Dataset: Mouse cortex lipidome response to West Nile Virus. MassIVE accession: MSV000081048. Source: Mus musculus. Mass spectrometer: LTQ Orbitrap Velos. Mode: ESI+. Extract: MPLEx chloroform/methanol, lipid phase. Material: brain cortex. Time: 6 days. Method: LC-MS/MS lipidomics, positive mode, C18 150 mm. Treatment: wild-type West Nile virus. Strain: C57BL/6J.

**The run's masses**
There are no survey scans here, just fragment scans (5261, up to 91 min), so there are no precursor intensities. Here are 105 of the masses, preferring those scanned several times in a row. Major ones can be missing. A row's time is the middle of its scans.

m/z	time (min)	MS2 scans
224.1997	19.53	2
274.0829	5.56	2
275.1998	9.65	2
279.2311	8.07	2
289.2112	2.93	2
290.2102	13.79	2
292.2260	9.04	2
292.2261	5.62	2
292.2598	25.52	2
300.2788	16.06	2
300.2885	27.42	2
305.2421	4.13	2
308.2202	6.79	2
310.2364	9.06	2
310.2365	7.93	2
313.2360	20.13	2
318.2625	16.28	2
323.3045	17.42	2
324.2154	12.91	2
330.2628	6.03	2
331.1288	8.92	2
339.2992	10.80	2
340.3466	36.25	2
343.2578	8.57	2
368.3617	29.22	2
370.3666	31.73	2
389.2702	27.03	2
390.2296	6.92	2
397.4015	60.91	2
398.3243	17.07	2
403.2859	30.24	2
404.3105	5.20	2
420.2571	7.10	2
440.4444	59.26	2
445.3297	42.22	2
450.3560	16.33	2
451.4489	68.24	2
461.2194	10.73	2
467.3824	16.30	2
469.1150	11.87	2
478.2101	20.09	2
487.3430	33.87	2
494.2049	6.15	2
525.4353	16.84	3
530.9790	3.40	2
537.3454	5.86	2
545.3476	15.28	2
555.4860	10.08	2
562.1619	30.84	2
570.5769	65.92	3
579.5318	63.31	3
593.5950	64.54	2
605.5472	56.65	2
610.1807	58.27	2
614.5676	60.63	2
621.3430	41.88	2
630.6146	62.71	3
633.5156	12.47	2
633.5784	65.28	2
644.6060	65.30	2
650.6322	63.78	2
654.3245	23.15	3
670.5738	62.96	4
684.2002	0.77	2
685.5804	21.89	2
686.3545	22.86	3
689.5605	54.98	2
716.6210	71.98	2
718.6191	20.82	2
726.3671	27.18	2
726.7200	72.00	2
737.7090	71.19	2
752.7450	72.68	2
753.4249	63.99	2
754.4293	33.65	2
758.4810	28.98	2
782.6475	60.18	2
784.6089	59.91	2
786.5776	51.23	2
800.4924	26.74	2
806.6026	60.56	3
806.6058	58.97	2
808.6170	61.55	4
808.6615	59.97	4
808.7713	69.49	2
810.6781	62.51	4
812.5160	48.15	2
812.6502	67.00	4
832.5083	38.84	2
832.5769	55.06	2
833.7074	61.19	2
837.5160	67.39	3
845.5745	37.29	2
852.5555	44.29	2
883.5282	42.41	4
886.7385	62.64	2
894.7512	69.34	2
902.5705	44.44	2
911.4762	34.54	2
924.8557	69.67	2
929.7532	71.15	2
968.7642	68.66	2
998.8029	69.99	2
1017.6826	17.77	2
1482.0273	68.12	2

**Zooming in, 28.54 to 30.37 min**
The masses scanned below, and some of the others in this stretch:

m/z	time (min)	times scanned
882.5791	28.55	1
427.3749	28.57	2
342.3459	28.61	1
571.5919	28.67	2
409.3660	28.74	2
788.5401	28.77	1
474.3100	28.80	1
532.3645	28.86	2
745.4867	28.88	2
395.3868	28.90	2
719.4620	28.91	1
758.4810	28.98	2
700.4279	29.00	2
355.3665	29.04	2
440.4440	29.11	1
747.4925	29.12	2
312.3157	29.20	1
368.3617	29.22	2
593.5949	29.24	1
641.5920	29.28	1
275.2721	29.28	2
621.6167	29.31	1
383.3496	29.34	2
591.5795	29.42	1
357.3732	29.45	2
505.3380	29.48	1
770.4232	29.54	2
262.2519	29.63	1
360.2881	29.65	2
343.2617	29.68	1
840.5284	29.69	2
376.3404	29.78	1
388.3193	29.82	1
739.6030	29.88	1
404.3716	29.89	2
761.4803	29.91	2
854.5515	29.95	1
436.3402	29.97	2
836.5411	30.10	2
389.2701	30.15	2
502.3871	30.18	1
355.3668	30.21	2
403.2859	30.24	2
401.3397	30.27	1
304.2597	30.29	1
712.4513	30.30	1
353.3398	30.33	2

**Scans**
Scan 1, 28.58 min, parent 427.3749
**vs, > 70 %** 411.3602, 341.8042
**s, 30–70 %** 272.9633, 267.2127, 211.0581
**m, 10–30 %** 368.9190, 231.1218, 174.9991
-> Ion formula C26H51O4+; adduct and structure open. This scan alone may not settle the call. Much of the strong signal is not assigned to this ion.

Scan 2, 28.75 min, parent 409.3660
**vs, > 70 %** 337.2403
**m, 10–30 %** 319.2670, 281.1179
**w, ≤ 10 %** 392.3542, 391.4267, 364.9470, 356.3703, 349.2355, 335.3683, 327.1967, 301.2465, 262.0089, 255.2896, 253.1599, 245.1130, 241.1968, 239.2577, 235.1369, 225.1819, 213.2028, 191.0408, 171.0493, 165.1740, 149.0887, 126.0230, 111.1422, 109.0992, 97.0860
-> Ion formula C26H49O3+; adduct and structure open. This scan alone may not settle the call. Much of the strong signal is not assigned to this ion.

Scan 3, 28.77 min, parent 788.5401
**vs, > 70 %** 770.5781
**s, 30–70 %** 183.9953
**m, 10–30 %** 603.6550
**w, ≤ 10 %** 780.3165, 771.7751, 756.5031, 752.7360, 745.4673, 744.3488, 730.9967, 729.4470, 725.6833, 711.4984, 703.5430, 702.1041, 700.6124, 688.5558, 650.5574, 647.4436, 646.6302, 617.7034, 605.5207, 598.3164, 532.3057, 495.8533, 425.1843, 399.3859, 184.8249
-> Ion formula probably C42H79NO10P+. Much of the strong signal is not assigned to this ion.

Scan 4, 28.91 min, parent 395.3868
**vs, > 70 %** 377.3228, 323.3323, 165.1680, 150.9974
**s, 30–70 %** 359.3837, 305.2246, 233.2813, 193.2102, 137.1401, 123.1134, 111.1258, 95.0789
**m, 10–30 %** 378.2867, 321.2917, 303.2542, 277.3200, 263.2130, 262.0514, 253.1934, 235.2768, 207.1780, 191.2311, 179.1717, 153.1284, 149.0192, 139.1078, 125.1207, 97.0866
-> Ion formula C26H51O2+; adduct and structure open. This scan alone may not settle the call. Much of the strong signal is not assigned to this ion.

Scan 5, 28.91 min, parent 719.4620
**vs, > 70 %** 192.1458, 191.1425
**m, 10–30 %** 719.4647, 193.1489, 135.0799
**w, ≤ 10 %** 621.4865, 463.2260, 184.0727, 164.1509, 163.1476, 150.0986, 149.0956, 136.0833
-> [M+NH4]+ of C42H57N3O6; best candidate, uncertain: Antioxidant TH-1790, Cc1cc(C(C)(C)C)c(O)c(C)c1Cn1c(=O)n(Cc2c(C)cc(C(C)(C)C)c(O)c2C)c(=O)n(Cc2c(C)cc(C(C)(C)C)c(O)c2C)c1=O. The selected precursor is its M+2 isotope peak.

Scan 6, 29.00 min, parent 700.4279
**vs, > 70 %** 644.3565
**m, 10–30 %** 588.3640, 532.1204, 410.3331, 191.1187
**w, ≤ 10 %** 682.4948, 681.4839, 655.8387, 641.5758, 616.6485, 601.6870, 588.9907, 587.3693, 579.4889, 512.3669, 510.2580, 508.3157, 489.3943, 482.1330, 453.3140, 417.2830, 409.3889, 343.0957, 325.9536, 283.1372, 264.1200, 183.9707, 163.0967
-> Ion formula probably C42H58N3O6+. Another ion of the same compound would help confirm this.

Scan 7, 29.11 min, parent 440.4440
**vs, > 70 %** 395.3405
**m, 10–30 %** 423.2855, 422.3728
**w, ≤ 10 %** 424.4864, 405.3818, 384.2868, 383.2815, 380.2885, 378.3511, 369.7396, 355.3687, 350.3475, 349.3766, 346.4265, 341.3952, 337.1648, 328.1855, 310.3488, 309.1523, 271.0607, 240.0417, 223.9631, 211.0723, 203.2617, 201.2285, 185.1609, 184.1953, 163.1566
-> Ion formula probably C28H58NO2+. Much of the strong signal is not assigned to this ion.

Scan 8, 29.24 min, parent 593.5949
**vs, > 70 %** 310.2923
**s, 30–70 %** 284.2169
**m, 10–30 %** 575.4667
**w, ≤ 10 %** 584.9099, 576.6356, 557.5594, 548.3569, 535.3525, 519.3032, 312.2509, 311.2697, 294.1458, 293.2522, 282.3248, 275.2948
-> Ion formula C38H77N2O2+; adduct and structure open. This scan alone may not settle the call. Much of the strong signal is not assigned to this ion.

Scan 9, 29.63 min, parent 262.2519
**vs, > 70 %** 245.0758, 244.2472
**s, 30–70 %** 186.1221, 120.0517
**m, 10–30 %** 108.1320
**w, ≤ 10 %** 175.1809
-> Ion formula probably C18H32N+. Another ion of the same compound would help confirm this.

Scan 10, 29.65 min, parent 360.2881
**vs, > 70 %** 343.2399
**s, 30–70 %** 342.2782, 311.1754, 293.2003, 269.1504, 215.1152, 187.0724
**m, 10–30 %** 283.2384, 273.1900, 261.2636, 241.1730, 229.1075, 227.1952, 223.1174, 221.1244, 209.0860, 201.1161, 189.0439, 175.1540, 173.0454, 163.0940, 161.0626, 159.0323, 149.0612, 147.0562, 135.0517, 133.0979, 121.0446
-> Ion formula probably C23H38NO2+. Much of the strong signal is not assigned to this ion.

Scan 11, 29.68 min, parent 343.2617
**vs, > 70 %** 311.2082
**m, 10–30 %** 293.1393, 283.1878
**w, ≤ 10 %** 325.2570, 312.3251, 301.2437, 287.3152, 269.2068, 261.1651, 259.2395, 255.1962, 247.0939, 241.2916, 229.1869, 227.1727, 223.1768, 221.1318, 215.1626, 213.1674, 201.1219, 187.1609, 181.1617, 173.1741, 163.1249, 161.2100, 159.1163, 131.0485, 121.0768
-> Ion formula C23H35O2+; adduct and structure open. This scan alone may not settle the call. Much of the strong signal is not assigned to this ion.

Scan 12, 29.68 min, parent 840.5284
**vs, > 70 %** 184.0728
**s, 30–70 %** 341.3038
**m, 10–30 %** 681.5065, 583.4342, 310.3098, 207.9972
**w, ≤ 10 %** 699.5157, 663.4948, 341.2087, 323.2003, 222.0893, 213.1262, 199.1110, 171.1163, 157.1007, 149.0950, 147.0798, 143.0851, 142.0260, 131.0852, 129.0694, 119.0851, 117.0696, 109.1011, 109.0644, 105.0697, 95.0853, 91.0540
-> Small ions: 171.1163 C13H15+, 157.1007 C12H13+, 131.0852 C10H11+, 129.0694 C10H9+, 117.0696 C9H9+, 95.0853 C7H11+. No confident formula. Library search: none.

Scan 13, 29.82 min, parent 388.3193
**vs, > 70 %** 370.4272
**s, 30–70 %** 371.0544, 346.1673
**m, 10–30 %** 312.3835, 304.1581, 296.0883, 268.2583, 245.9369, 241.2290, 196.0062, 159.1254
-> Ion formula probably C25H42NO2+. Much of the strong signal is not assigned to this ion.

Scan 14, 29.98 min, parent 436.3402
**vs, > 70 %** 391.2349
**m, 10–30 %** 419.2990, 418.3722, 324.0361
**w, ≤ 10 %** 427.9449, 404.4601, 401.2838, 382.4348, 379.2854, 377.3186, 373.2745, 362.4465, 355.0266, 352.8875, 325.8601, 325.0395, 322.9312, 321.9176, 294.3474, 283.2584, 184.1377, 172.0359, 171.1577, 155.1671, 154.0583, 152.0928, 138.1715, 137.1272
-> Ion formula probably C26H46NO4+. Much of the strong signal is not assigned to this ion.

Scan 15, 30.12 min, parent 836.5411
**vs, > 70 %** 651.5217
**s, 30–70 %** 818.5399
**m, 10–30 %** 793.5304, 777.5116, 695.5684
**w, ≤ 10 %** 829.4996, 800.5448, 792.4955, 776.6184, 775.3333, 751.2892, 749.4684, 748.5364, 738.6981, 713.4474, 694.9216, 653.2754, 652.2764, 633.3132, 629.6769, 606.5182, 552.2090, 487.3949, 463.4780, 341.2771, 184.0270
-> C46H79NO10P+; most likely C46H78NO10P as [M+H]+. No structure assigned. This scan alone may not settle the call.

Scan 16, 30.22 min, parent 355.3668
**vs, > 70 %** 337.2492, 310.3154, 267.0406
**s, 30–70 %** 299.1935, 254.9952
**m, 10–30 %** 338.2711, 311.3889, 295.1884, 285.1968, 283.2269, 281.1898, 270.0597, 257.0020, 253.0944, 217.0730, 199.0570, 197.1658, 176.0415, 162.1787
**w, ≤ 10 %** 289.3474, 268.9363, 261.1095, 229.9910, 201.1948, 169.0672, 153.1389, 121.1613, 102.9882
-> Reads as siloxane background ion. This scan alone may not settle the call.

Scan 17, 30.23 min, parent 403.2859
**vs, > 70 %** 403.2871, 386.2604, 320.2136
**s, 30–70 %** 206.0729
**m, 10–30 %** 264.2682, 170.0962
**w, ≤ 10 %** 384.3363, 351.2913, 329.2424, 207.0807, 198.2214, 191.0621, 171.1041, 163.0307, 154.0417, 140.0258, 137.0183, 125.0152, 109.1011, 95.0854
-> Precursor loses NH3 to 386.2604. Candidate ion formulas, none certain: C25H40ClN2+ 0.52. If right, neutral C25H39ClN2, [M+H]+. Assuming C25H40ClN2+: assigned ions: 386.2604 C25H37ClN+, 320.2136 C20H31ClN+, 264.2682 C18H34N+, 206.0729 C12H13ClN+, 198.2214 C13H28N+, 170.0962 C12H12N+. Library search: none.

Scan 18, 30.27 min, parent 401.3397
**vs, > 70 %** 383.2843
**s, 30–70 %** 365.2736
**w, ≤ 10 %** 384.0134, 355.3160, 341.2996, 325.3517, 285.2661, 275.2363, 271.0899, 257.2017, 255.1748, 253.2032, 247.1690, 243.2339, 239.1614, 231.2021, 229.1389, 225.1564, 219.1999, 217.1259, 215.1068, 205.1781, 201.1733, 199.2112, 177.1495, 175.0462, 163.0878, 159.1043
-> Ion formula C27H45O2+; adduct and structure open. This scan alone may not settle the call. Much of the strong signal is not assigned to this ion.

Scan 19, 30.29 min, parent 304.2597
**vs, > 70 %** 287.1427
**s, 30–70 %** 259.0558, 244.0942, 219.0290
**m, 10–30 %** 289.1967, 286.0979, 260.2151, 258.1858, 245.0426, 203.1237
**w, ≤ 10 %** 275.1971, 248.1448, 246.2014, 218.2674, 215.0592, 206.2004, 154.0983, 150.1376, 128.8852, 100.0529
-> Ion formula C18H35NNaO+; adduct and structure open. Another ion of the same compound would help confirm this. Much of the strong signal is not assigned to this ion.

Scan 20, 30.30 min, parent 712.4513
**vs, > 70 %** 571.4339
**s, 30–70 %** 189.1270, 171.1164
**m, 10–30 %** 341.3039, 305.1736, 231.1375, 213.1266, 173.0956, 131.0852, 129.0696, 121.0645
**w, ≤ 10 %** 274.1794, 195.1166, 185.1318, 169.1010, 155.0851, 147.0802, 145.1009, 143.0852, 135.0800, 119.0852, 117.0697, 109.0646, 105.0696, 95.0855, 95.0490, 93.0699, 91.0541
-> Ion formula probably C38H67NO9P+.
Peaks:
  91.0541 = C7H7+
  93.0699 = C7H9+
  95.0490 = C6H7O+
  95.0855 = C7H11+
  105.0696 = C8H9+
  109.0646 = C7H9O+
  117.0697 = C9H9+
  119.0852 = C9H11+
  121.0645 = C8H9O+
  129.0696 = C10H9+
  131.0852 = C10H11+
  135.0800 = C9H11O+
  143.0852 = C11H11+
  145.1009 = C11H13+
  147.0802 = C10H11O+
  155.0851 = C12H11+
  169.1010 = C13H13+
  171.1164 = C13H15+
  173.0956 = C12H13O+
  185.1318 = C14H17+
  189.1270 = C13H17O+
  195.1166 = C15H15+
  213.1266 = C15H17O+
  231.1375 = C15H19O2+
  274.1794 = C17H24NO2+
  305.1736 = C18H25O4+
  341.3039 = C21H41O3+
  571.4339 = C36H59O5+

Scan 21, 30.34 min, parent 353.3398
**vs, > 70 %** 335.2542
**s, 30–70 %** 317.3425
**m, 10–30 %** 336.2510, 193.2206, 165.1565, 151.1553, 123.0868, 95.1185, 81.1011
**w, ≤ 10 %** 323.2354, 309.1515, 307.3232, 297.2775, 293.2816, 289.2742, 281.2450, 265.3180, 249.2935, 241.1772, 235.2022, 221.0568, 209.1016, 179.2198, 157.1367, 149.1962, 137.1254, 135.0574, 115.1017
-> Ion formula C23H45O2+; adduct and structure open. This scan alone may not settle the call.

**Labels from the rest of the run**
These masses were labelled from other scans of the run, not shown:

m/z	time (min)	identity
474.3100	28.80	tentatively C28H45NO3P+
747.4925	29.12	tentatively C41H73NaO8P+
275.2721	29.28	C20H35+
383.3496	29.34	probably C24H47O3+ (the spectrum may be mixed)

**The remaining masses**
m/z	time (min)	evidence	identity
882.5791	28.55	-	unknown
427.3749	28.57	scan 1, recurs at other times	probably C26H51O4+ (the spectrum may be mixed) (perhaps background, or a peak's tail)
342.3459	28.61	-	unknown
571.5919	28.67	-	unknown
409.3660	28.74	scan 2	probably C26H49O3+ (the spectrum may be mixed)
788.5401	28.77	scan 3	tentatively C42H79NO10P+ (the spectrum may be mixed)
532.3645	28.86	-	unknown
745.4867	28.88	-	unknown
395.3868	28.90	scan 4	probably C26H51O2+ (the spectrum may be mixed)
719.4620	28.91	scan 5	perhaps an isotope peak of C42H61N4O6+
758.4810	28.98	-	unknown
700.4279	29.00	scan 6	tentatively C42H58N3O6+
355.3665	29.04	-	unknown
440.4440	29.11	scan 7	tentatively C28H58NO2+ (the spectrum may be mixed)
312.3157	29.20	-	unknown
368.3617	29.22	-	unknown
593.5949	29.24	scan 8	probably C38H77N2O2+ (the spectrum may be mixed)
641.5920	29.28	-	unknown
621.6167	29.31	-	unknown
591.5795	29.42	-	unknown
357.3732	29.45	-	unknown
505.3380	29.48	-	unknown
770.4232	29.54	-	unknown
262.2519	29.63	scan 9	tentatively C18H32N+
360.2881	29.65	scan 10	tentatively C23H38NO2+ (the spectrum may be mixed)
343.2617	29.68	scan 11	probably C23H35O2+ (the spectrum may be mixed)
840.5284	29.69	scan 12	unknown
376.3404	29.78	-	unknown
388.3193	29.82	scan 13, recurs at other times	tentatively C25H42NO2+ (the spectrum may be mixed) (perhaps background, or a peak's tail)
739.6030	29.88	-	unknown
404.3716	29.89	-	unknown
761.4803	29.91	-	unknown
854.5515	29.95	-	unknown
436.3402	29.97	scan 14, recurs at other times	tentatively C26H46NO4+ (the spectrum may be mixed) (perhaps background, or a peak's tail)
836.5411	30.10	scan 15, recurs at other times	probably C46H78NO10P [M+H]+ (perhaps background, or a peak's tail)
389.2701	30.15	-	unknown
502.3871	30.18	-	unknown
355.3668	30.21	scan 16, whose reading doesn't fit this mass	unknown
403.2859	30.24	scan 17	unknown
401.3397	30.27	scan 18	probably C27H45O2+ (the spectrum may be mixed)
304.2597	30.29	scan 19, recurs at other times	probably C18H35NNaO+ (the spectrum may be mixed) (perhaps background, or a peak's tail)
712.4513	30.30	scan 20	tentatively C38H67NO9P+
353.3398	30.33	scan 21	probably C23H45O2+